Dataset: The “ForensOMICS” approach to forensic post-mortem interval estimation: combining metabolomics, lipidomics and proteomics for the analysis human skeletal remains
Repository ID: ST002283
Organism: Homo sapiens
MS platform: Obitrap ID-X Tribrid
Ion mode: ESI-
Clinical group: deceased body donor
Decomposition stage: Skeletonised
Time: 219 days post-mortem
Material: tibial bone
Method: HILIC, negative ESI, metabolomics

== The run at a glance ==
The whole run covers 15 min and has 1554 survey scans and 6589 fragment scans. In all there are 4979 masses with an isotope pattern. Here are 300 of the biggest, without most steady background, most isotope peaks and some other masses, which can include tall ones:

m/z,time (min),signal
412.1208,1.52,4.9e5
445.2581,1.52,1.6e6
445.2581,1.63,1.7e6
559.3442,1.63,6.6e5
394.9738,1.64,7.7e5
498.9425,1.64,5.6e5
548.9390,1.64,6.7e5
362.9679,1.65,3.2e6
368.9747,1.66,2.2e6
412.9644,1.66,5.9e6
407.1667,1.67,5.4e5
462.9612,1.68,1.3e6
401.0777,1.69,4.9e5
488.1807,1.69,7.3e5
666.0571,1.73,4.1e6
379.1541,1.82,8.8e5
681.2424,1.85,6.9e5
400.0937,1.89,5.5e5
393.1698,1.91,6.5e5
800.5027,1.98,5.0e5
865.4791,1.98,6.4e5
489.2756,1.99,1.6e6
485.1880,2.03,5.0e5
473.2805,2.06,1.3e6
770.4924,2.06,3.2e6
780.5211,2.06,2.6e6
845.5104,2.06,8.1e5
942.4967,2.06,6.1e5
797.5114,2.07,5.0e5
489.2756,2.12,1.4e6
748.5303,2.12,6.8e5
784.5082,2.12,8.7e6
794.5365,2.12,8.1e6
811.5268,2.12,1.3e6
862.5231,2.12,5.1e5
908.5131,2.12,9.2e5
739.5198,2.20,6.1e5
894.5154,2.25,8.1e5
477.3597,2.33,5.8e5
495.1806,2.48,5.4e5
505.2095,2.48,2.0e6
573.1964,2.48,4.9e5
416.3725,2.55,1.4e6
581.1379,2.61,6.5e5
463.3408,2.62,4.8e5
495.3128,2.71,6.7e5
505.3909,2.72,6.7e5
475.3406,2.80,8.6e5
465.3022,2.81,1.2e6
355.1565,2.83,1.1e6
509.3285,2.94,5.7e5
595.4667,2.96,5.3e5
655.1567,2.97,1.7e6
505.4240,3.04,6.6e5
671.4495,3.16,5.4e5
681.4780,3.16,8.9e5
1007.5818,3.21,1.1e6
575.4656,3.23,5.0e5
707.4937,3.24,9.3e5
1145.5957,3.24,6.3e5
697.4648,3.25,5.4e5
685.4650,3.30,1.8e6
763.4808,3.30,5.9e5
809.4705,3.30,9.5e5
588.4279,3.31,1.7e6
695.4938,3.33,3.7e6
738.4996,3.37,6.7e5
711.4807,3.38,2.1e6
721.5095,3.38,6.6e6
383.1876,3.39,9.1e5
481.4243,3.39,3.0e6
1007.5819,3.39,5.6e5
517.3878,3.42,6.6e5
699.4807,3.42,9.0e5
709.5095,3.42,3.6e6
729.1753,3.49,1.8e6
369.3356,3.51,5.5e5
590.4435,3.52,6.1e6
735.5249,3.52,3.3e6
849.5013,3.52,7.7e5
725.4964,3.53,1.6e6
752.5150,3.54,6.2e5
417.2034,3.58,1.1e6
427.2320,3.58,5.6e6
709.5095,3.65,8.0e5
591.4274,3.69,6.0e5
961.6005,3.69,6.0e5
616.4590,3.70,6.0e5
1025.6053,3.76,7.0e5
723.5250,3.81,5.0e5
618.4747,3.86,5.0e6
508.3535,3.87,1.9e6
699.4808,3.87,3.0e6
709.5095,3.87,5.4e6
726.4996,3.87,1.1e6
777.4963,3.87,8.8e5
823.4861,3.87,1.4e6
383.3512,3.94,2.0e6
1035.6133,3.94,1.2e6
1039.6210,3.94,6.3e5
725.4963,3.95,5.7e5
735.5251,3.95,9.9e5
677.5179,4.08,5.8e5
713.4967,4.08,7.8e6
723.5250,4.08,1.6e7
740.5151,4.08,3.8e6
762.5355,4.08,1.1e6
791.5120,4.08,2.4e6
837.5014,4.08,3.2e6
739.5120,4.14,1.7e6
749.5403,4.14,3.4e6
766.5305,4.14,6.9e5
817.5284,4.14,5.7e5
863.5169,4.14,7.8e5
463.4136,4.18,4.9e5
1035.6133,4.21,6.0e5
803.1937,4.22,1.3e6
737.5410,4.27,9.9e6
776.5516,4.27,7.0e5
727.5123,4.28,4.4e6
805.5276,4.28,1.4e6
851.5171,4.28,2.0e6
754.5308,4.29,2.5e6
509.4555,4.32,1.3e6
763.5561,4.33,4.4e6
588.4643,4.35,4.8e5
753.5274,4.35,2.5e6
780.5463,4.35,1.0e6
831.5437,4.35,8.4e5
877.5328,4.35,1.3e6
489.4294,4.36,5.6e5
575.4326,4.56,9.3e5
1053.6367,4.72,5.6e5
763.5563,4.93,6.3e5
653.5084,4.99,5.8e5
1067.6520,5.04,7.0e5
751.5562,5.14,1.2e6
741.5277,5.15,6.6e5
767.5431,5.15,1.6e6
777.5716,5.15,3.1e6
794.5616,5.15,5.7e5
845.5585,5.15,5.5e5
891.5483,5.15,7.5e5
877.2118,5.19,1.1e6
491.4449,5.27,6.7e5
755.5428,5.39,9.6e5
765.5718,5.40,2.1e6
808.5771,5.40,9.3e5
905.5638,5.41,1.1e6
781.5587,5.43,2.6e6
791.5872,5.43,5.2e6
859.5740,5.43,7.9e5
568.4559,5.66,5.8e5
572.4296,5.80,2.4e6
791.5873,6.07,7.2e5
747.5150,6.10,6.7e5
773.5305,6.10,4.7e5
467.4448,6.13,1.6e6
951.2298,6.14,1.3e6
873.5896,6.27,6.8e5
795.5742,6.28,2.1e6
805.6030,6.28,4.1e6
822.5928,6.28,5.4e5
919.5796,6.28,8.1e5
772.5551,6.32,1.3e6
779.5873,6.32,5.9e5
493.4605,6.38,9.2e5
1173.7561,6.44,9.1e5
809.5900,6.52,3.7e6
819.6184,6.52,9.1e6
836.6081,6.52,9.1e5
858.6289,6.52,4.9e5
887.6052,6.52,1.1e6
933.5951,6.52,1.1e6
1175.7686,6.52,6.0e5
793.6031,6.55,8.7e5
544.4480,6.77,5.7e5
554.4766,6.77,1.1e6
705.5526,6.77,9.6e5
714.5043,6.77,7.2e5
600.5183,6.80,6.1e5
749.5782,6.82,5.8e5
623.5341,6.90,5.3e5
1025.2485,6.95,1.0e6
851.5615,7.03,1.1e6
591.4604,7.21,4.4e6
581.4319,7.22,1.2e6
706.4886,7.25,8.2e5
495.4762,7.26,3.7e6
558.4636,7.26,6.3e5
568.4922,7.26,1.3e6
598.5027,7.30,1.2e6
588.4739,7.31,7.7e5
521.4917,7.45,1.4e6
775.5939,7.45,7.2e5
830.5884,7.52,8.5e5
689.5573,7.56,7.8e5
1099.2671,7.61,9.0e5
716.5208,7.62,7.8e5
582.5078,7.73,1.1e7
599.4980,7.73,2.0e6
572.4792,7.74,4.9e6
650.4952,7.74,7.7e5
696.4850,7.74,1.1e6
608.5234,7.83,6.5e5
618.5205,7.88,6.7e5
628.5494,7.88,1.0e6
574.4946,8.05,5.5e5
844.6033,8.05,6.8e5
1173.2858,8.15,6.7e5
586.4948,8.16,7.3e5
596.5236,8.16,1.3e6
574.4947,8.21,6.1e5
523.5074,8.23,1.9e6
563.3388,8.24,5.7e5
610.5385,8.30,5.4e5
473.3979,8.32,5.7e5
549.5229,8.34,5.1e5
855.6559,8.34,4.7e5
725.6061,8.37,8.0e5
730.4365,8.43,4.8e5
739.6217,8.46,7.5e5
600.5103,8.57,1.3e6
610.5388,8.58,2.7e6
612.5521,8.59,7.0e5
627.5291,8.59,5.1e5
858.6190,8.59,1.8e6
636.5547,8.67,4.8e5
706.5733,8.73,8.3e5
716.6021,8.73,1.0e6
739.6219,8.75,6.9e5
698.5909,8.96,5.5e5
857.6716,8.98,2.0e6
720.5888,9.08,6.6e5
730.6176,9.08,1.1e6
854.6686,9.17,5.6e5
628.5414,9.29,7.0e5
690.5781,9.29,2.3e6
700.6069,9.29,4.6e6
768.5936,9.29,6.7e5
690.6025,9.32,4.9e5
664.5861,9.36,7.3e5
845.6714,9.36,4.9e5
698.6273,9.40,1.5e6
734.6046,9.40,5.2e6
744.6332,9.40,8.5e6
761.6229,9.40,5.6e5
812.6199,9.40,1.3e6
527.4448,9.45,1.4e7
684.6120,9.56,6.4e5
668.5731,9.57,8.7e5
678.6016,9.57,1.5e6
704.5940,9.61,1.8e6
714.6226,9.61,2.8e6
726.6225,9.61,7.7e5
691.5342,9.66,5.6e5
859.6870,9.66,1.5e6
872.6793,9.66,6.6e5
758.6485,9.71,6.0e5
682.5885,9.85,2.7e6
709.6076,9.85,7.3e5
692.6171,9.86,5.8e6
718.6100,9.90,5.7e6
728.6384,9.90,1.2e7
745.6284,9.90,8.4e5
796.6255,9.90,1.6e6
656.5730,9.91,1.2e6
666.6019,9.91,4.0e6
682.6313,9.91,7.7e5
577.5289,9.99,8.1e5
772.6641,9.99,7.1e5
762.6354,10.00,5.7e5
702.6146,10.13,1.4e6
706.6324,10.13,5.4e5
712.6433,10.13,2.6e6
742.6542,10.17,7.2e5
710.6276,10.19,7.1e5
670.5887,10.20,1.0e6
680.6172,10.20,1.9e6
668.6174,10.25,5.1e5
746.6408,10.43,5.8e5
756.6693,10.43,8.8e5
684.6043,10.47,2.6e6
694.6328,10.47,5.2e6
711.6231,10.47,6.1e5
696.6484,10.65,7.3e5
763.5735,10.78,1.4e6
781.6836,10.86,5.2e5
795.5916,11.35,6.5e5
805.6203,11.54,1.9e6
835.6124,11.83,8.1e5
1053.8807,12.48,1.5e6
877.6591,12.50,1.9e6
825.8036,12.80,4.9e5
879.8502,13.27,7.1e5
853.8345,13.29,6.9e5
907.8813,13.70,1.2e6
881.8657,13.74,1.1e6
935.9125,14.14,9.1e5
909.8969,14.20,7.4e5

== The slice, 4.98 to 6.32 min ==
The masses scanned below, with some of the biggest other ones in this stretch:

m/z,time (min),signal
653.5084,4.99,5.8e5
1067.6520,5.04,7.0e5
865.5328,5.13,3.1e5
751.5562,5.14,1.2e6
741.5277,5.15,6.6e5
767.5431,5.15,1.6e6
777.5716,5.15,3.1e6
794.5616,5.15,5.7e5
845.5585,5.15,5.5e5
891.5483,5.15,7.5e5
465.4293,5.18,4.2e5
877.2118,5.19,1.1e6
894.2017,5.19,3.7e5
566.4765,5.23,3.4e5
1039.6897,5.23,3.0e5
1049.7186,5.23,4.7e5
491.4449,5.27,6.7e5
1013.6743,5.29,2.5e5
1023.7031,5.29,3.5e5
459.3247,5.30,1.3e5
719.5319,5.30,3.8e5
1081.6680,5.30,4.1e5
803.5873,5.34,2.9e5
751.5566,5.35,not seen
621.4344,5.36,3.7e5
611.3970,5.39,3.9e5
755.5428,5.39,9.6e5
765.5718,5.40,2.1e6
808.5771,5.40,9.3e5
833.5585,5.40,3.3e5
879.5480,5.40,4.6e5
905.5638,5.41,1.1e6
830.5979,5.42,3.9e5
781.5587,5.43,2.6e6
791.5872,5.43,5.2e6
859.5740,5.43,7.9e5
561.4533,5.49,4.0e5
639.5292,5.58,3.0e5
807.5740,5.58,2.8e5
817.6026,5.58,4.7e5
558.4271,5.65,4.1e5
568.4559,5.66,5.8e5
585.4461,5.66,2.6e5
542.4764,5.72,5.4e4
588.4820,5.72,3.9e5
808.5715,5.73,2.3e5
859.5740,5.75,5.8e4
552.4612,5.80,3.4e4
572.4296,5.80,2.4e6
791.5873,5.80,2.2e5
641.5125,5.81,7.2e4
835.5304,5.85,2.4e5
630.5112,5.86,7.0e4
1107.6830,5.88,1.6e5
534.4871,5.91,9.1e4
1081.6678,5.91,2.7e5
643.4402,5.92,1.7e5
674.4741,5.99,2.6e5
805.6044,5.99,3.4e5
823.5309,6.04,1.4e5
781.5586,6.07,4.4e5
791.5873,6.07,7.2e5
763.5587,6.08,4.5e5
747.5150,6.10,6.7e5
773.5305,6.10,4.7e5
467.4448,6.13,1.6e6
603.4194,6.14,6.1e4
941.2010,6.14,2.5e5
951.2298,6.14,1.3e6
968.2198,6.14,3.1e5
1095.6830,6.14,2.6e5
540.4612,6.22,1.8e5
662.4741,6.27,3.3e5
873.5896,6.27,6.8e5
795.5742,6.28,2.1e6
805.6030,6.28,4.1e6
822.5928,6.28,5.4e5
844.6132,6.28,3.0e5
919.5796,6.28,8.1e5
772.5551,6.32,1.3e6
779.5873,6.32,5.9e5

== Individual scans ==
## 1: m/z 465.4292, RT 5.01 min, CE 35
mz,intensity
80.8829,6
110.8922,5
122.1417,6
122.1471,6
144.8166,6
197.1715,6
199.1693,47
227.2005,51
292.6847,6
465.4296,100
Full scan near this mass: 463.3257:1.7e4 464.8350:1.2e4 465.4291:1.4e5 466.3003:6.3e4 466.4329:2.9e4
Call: C30H57O3-; most likely C30H58O3 as [M-H]-. No structure assigned. This scan alone may not settle the call. Confidence 0.81.
Chance of each structure for C30H58O3 [M-H]-: [(Z,12R)-12-hydroxyoctadec-9-enyl] dodecanoate, CCCCCCCCCCCC(=O)OCCCCCCCCC=CCC(O)CCCCCC 10% | 16-hydroxyhexadecyl (Z)-tetradec-9-enoate, CCCCC=CCCCCCCCC(=O)OCCCCCCCCCCCCCCCCO 3% | CCCCCCCCCCCCCCCC(O)C(C=O)C(=O)CCCCCCCCCCC (in silico) 3% | none of these 84%
Peak formulas, by exact mass: 199.1693: C12H23O2- | 227.2005: C14H27O2- | 465.4296: C30H57O3- precursor

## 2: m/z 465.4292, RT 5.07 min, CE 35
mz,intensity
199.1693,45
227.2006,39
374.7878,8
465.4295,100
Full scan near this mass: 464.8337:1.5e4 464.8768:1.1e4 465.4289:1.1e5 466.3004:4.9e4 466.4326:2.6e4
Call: C30H57O3-; most likely C30H58O3 as [M-H]-. No structure assigned. This scan alone may not settle the call. Confidence 0.81.
Chance of each structure for C30H58O3 [M-H]-: [(Z,12R)-12-hydroxyoctadec-9-enyl] dodecanoate, CCCCCCCCCCCC(=O)OCCCCCCCCC=CCC(O)CCCCCC 10% | 16-hydroxyhexadecyl (Z)-tetradec-9-enoate, CCCCC=CCCCCCCCC(=O)OCCCCCCCCCCCCCCCCO 3% | CCCCCCCCCCCCCCCC(O)C(C=O)C(=O)CCCCCCCCCCC (in silico) 3% | none of these 84%
Peak formulas, by exact mass: 199.1693: C12H23O2- | 227.2006: C14H27O2- | 465.4295: C30H57O3- precursor

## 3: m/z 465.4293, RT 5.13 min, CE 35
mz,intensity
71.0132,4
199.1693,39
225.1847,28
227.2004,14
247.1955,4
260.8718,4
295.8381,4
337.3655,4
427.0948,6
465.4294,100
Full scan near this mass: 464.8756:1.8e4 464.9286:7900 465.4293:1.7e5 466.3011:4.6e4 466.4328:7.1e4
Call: C30H57O3-; most likely C30H58O3 as [M-H]-. No structure assigned. Confidence 0.84.
Chance of each structure for C30H58O3 [M-H]-: [(Z,12R)-12-hydroxyoctadec-9-enyl] dodecanoate, CCCCCCCCCCCC(=O)OCCCCCCCCC=CCC(O)CCCCCC 12% | 16-hydroxyhexadecyl (Z)-tetradec-9-enoate, CCCCC=CCCCCCCCC(=O)OCCCCCCCCCCCCCCCCO 4% | CCCCCCCCCCCCCCCC(O)C(C=O)C(=O)CCCCCCCCCCC (in silico) 3% | none of these 81%
Peak formulas, by exact mass: 71.0132: C3H3O2- | 199.1693: C12H23O2- | 225.1847: C14H25O2- | 227.2004: C14H27O2- | 465.4294: C30H57O3- precursor

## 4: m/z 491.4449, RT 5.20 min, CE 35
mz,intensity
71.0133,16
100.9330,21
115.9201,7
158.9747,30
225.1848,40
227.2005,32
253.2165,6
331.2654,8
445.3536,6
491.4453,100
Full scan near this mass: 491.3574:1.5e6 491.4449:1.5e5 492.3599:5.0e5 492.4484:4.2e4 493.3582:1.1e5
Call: Ion formula probably C32H59O3-. Confidence 0.64. The spectrum may be mixed.
Chance of each structure for C32H60O3 [M-H]-: CCCCC=CCCCCCCCC(=O)OCCCCCCCCC=CCC(O)CCCCCC (in silico) 10% | 14-hydroxytetradecyl (9Z,12Z)-octadeca-9,12-dienoate, CCCCCC=CCC=CCCCCCCCC(=O)OCCCCCCCCCCCCCCO 8% | [(Z)-tetradec-9-enoyl] octadecanoate, CCCCC=CCCCCCCCC(=O)OC(=O)CCCCCCCCCCCCCCCCC 5% | none of these 77%
Peak formulas, by exact mass: 71.0133: C3H3O2- | 225.1848: C14H25O2- | 227.2005: C14H27O2- | 253.2165: C16H29O2- | 491.4453: C32H59O3- precursor

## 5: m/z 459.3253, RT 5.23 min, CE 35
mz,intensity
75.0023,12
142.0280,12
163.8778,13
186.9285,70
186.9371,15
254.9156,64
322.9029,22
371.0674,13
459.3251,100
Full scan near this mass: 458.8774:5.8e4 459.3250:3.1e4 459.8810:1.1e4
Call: Ion formula probably C32H43O2-. This ion alone may not settle the call. Some main peaks are unassigned, so the spectrum may be mixed. The spectrum may be mixed.

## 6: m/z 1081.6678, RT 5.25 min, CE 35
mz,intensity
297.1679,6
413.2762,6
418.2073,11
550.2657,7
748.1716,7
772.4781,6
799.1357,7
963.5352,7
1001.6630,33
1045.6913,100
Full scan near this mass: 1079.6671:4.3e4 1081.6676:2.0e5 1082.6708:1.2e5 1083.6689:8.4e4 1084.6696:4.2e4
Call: Mass differences fit HCl to 1045.6913.

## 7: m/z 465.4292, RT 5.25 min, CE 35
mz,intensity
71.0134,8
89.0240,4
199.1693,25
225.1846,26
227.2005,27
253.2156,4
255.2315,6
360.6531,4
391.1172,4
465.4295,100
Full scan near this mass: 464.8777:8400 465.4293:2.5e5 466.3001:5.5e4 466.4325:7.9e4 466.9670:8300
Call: C30H57O3-; most likely C30H58O3 as [M-H]-. No structure assigned. Confidence 0.83.
Chance of each structure for C30H58O3 [M-H]-: [(Z,12R)-12-hydroxyoctadec-9-enyl] dodecanoate, CCCCCCCCCCCC(=O)OCCCCCCCCC=CCC(O)CCCCCC 12% | 16-hydroxyhexadecyl (Z)-tetradec-9-enoate, CCCCC=CCCCCCCCC(=O)OCCCCCCCCCCCCCCCCO 4% | CCCCCCCCCCCCCCCC(O)C(C=O)C(=O)CCCCCCCCCCC (in silico) 3% | none of these 81%
Peak formulas, by exact mass: 71.0134: C3H3O2- | 89.0240: C3H5O3- | 199.1693: C12H23O2- | 225.1846: C14H25O2- | 227.2005: C14H27O2- | 253.2156: C16H29O2- | 255.2315: C16H31O2- | 465.4295: C30H57O3- precursor

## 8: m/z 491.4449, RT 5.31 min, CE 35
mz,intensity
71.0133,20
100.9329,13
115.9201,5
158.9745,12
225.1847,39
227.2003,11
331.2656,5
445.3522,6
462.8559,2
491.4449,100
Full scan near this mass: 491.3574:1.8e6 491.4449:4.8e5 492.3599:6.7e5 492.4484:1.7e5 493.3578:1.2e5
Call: Ion formula probably C32H59O3-. Confidence 0.64. The spectrum may be mixed.
Chance of each structure for C32H60O3 [M-H]-: CCCCC=CCCCCCCCC(=O)OCCCCCCCCC=CCC(O)CCCCCC (in silico) 10% | 14-hydroxytetradecyl (9Z,12Z)-octadeca-9,12-dienoate, CCCCCC=CCC=CCCCCCCCC(=O)OCCCCCCCCCCCCCCO 8% | [(Z)-tetradec-9-enoyl] octadecanoate, CCCCC=CCCCCCCCC(=O)OC(=O)CCCCCCCCCCCCCCCCC 5% | none of these 77%
Peak formulas, by exact mass: 71.0133: C3H3O2- | 225.1847: C14H25O2- | 227.2003: C14H27O2- | 491.4449: C32H59O3- precursor

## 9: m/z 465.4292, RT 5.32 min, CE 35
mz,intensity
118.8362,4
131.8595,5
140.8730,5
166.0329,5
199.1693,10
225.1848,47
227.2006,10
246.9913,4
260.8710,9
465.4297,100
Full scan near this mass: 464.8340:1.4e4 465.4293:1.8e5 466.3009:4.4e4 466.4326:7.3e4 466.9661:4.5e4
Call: C30H57O3-; most likely C30H58O3 as [M-H]-. No structure assigned. This scan alone may not settle the call. Confidence 0.92.
Chance of each structure for C30H58O3 [M-H]-: 16-hydroxyhexadecyl (Z)-tetradec-9-enoate, CCCCC=CCCCCCCCC(=O)OCCCCCCCCCCCCCCCCO 14% | [(Z,12R)-12-hydroxyoctadec-9-enyl] dodecanoate, CCCCCCCCCCCC(=O)OCCCCCCCCC=CCC(O)CCCCCC 9% | tetradecanoyl hexadecanoate, CCCCCCCCCCCCCCCC(=O)OC(=O)CCCCCCCCCCCCC 4% | CCCCCCCCCCCCCCCC(O)C(C=O)C(=O)CCCCCCCCCCC (in silico) 3% | none of these 70%
Peak formulas, by exact mass: 199.1693: C12H23O2- | 225.1848: C14H25O2- | 227.2006: C14H27O2- | 465.4297: C30H57O3- precursor

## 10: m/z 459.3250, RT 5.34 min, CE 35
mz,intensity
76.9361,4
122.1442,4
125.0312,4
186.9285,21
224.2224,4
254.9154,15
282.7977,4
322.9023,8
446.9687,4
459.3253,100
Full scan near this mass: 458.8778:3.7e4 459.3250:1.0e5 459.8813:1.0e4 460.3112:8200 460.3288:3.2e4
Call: Ion formula probably C32H43O2-. This ion alone may not settle the call.

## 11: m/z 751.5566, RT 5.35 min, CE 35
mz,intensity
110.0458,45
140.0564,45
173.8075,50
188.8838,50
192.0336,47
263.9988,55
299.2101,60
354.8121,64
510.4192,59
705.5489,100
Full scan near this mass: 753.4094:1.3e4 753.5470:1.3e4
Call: Ion formula probably C39H80N2O9P-. Confidence 0.55.
Peak formulas, by exact mass: 110.0458: C2H8NO4- | 140.0564: C3H10NO5- | 705.5489: C38H78N2O7P- (loss of CH2O2)

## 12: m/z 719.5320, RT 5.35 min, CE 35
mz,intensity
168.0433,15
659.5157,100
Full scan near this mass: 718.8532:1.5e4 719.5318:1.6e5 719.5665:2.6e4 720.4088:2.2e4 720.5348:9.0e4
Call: Ion formula probably C38H76N2O8P-. This scan alone may not settle the call.

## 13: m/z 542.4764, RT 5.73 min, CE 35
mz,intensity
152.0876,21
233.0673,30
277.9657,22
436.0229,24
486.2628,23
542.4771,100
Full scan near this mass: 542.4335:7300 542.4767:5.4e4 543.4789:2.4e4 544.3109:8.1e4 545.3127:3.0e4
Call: Composition C32H64NO5-; not identified further. This ion alone may not settle the call.

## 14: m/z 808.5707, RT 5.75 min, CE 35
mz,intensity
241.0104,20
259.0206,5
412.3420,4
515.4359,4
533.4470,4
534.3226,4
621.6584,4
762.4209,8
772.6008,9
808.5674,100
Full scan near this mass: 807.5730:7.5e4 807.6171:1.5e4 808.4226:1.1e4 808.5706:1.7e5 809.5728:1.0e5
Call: Probably PI-Cer 36:0;O2, C42H84NO11P, as [M-H]-.

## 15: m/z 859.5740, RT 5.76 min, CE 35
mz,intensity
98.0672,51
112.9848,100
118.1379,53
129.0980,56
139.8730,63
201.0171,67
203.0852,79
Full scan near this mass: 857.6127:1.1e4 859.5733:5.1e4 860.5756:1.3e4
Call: Ion formula probably C43H85N2NaO11P-. This ion alone may not settle the call. Confidence 0.53.
Peak formulas, by exact mass: 112.9848: C2H2NaO4-

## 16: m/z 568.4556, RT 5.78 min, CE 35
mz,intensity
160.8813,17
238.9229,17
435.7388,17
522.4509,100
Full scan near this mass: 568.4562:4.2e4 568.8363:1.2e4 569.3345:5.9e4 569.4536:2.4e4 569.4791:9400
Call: Ion formula probably C33H62NO6-. Confidence 0.64.
Peak formulas, by exact mass: 522.4509: C32H60NO4- (loss of CH2O2)

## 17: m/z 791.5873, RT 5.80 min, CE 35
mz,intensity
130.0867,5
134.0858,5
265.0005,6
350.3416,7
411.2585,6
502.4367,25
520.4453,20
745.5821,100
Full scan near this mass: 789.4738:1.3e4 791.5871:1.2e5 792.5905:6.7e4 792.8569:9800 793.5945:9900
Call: Ion formula probably C42H84N2O9P-. This scan alone may not settle the call. Confidence 0.73.
Peak formulas, by exact mass: 130.0867: C6H12NO2- | 350.3416: C23H44NO- | 502.4367: C29H61NO3P- | 520.4453: C29H63NO4P- | 745.5821: C41H82N2O7P- (loss of CH2O2)

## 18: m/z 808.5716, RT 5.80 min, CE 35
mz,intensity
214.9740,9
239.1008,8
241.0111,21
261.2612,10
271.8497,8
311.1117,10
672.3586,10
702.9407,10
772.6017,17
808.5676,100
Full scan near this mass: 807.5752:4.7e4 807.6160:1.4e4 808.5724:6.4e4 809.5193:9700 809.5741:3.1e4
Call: Ion formula probably C42H83NO11P-. This scan alone may not settle the call. Confidence 0.73.
Peak formulas, by exact mass: 214.9740: C7H4O6P- | 311.1117: C15H19O7- | 808.5676: C42H83NO11P- precursor

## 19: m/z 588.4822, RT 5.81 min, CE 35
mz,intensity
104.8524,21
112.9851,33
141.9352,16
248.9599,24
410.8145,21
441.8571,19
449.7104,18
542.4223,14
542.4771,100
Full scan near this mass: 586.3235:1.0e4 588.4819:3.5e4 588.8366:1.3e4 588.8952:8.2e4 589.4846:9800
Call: Ion formula probably C33H66NO7-. The spectrum may be mixed.

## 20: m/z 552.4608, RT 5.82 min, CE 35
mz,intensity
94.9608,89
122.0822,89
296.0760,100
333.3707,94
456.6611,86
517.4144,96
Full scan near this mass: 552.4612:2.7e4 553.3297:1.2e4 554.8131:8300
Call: Ion formula probably C33H62NO5-. This scan alone may not settle the call.

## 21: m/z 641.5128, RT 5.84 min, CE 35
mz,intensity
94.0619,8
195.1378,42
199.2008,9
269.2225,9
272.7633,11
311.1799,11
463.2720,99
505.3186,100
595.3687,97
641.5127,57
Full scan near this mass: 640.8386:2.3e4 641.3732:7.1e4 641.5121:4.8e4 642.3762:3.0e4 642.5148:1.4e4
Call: Composition C36H69N2O7-; not identified further. This ion alone may not settle the call. Some main peaks are unassigned, so the spectrum may be mixed. The spectrum may be mixed.

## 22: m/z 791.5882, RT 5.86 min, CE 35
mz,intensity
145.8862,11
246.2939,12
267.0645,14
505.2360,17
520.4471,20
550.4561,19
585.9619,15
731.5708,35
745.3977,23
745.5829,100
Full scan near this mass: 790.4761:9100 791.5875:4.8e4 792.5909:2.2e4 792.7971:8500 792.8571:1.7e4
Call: Ion formula probably C42H84N2O9P-. Confidence 0.52.
Peak formulas, by exact mass: 520.4471: C29H63NO4P- | 550.4561: C30H65NO5P- | 731.5708: C40H80N2O7P- (loss of C2H4O2) | 745.5829: C41H82N2O7P- (loss of CH2O2)

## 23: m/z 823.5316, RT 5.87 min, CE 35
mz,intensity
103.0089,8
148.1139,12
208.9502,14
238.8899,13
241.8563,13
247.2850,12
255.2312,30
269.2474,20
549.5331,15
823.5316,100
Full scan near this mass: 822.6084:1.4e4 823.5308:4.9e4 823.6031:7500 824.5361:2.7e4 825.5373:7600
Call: Tentatively the lipid PI 33:0 (C42H81O13P, [M-H]-). This scan alone may not settle the call. Confidence 0.69.
Peak formulas, by exact mass: 208.9502: C4H2O8P- | 255.2312: C16H31O2- | 269.2474: C17H33O2- | 549.5331: C40H69- | 823.5316: C42H80O13P- precursor

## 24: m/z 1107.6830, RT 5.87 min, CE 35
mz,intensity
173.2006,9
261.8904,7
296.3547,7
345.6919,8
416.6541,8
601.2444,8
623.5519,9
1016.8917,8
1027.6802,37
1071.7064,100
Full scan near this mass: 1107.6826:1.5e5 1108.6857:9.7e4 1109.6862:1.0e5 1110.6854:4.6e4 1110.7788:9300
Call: Mass differences fit HCl to 1071.7064.

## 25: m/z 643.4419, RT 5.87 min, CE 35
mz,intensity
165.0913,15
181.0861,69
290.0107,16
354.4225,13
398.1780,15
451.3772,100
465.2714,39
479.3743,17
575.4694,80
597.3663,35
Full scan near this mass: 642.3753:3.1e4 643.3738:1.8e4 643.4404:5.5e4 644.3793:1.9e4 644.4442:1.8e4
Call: Ion formula probably C35H63O10-. Confidence 0.61.
Peak formulas, by exact mass: 165.0913: C10H13O2- | 181.0861: C10H13O3- | 451.3772: C28H51O4- (loss of C7H12O6) | 465.2714: C22H41O10- (loss of C13H22) | 479.3743: C29H51O5- (loss of C6H12O5)

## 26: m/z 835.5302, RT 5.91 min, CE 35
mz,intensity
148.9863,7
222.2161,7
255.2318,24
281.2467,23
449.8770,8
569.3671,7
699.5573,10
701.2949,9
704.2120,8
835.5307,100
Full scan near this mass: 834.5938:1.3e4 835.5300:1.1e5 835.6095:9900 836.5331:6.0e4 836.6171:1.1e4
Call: Composition C43H80O13P-; not identified further. This scan alone may not settle the call.

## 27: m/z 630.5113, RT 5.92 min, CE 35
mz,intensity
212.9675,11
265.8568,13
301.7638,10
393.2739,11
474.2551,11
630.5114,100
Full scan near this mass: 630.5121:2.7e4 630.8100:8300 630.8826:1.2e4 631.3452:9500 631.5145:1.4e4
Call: Likely inorganic or metal-containing ion. Confidence 0.65. The spectrum may be mixed.

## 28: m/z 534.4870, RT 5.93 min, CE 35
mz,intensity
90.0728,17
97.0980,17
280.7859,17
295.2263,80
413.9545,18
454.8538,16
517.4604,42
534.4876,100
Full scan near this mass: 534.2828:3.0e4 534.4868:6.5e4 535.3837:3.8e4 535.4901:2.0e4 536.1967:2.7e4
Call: Ion formula probably C34H64NO3-. This scan alone may not settle the call. Confidence 0.88.
Peak formulas, by exact mass: 295.2263: C18H31O3- | 517.4604: C34H61O3- (loss of NH3) | 534.4876: C34H64NO3- precursor

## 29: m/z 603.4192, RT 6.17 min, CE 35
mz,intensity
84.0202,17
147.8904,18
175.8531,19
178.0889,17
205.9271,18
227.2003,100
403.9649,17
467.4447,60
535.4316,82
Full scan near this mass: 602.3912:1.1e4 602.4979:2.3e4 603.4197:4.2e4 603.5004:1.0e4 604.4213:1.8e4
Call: Ranked ion formulas (unconfirmed): C31H59N2O9- 0.10.

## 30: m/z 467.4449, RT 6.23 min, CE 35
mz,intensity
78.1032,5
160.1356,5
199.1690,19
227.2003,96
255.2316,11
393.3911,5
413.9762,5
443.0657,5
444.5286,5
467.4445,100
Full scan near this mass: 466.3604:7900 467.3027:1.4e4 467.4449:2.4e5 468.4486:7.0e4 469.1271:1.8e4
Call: C30H59O3-; most likely C30H60O3 as [M-H]-. No structure assigned. Confidence 0.74. Likely class: Fatty Acyls.
Chance of each structure for C30H60O3 [M-H]-: 16-hydroxyhexadecyl tetradecanoate, CCCCCCCCCCCCCC(=O)OCCCCCCCCCCCCCCCCO 7% | 2-hydroxyhexadecyl tetradecanoate, CCCCCCCCCCCCCCC(O)COC(=O)CCCCCCCCCCCCC 4% | none of these 89%
Peak formulas, by exact mass: 199.1690: C12H23O2- | 227.2003: C14H27O2- | 255.2316: C16H31O2- | 467.4445: C30H59O3- precursor

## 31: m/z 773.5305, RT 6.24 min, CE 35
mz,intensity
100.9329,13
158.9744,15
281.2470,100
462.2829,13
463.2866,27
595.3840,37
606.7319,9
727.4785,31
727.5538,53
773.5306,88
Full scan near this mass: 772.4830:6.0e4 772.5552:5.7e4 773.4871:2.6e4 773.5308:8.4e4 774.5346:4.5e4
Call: Composition C42H78O10P-; not identified further. This scan alone may not settle the call.

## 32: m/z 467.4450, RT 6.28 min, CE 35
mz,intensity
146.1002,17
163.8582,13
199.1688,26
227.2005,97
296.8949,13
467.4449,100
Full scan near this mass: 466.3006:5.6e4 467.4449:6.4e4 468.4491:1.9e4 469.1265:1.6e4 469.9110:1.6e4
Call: C30H59O3-; most likely C30H60O3 as [M-H]-. No structure assigned. Confidence 0.70. Likely class: Fatty Acyls. This scan alone may not settle the call.
Peak formulas, by exact mass: 199.1688: C12H23O2- | 227.2005: C14H27O2- | 467.4449: C30H59O3- precursor

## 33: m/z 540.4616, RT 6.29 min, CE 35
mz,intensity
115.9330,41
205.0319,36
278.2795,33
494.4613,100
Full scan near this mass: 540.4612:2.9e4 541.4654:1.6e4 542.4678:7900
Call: Ion formula probably C32H62NO5-. This scan alone may not settle the call. Some main peaks are unassigned, so the spectrum may be mixed.

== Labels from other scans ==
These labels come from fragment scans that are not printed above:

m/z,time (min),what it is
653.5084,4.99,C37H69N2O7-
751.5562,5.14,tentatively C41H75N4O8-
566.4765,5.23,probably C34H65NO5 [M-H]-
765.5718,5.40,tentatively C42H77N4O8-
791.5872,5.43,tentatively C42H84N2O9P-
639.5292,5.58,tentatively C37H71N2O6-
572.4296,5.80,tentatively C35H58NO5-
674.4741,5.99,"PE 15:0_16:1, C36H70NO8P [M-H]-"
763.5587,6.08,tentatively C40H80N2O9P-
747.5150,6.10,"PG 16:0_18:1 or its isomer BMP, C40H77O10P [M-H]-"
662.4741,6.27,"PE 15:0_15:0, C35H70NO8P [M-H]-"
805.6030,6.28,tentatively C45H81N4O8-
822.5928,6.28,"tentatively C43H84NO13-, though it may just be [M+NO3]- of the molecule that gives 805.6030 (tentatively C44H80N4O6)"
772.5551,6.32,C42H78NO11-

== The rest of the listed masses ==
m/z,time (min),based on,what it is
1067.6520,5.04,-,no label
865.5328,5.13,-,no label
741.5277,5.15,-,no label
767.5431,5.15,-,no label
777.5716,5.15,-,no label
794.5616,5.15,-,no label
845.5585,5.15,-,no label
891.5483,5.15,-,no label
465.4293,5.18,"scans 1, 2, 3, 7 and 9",probably C30H58O3 [M-H]-
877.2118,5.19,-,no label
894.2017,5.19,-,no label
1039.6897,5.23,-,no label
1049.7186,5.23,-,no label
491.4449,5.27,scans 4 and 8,tentatively C32H59O3- (the spectrum may be mixed)
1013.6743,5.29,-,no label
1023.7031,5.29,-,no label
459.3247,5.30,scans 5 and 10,tentatively C32H43O2- (the spectrum may be mixed)
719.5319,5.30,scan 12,tentatively C38H76N2O8P-
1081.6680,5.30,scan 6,no label
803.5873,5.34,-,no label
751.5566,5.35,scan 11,"tentatively C39H80N2O9P- (not in the survey scan, so doubtful)"
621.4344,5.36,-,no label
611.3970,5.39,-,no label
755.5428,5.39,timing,probably [M+Cl]- of the molecule that gives 765.5718 (tentatively C41H76N4O6)
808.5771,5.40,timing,probably [M+NO3]- of the molecule that gives 791.5872 (tentatively C41H83N2O7P)
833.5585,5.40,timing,probably [M+HCOO+HCOONa]- of the molecule that gives 765.5718 (tentatively C41H76N4O6)
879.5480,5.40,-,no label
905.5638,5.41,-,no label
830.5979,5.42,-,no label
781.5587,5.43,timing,probably [M+Cl]- of the molecule that gives 791.5872 (tentatively C41H83N2O7P)
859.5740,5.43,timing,probably [M+HCOO+HCOONa]- of the molecule that gives 791.5872 (tentatively C41H83N2O7P)
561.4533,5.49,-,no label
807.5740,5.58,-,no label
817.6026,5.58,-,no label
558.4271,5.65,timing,probably [M+Cl]- of the molecule that gives 568.4559 (tentatively C32H61NO4)
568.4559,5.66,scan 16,"tentatively C33H62NO6-, which with 558.4271 and 585.4461 fits [M+HCOO]- of C32H61NO4"
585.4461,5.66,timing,probably [M+NO3]- of the molecule that gives 568.4559 (tentatively C32H61NO4)
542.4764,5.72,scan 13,probably C32H64NO5-
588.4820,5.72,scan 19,tentatively C33H66NO7- (the spectrum may be mixed)
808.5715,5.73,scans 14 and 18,"likely PI-Cer 36:0;O2, C42H84NO11P [M-H]-"
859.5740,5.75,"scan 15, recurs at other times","tentatively C43H85N2NaO11P- (perhaps background, or a peak's tail)"
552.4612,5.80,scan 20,tentatively C33H62NO5-
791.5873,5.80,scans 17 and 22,tentatively C42H84N2O9P-
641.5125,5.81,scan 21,probably C36H69N2O7- (the spectrum may be mixed)
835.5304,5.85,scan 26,probably C43H80O13P-
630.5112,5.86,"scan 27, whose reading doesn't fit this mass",no label
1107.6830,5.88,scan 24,no label
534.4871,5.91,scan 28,tentatively C34H64NO3-
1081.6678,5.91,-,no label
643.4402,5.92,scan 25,tentatively C35H63O10-
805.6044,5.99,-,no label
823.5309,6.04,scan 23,"tentatively PI 33:0, C42H81O13P [M-H]-"
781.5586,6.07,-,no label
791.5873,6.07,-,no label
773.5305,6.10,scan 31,probably C42H78O10P-
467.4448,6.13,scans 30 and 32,probably C30H60O3 [M-H]-
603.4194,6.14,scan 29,no label
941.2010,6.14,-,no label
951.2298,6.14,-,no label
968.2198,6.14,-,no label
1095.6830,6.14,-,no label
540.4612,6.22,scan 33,tentatively C32H62NO5- (the spectrum may be mixed)
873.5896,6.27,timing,probably [M+HCOO+HCOONa]- of the molecule that gives 805.6030 (tentatively C44H80N4O6)
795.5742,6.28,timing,probably [M+Cl]- of the molecule that gives 805.6030 (tentatively C44H80N4O6)
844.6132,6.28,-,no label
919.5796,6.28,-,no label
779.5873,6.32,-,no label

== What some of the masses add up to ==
- At 5.40 min, 3 masses probably come from one molecule, C41H76N4O6: 765.5718 [M+HCOO]-, 755.5428 [M+Cl]- and 833.5585 [M+HCOO+HCOONa]-.
- At 5.43 min, 4 masses probably come from one molecule, C41H83N2O7P: 791.5872 [M+HCOO]-, 781.5587 [M+Cl]-, 808.5771 [M+NO3]- and 859.5740 [M+HCOO+HCOONa]-.
- At 5.66 min, 3 masses probably come from one molecule, C32H61NO4: 568.4559 [M+HCOO]-, 558.4271 [M+Cl]- and 585.4461 [M+NO3]-.
- At 6.28 min, 3 masses probably come from one molecule, C44H80N4O6: 805.6030 [M+HCOO]-, 795.5742 [M+Cl]- and 873.5896 [M+HCOO+HCOONa]-.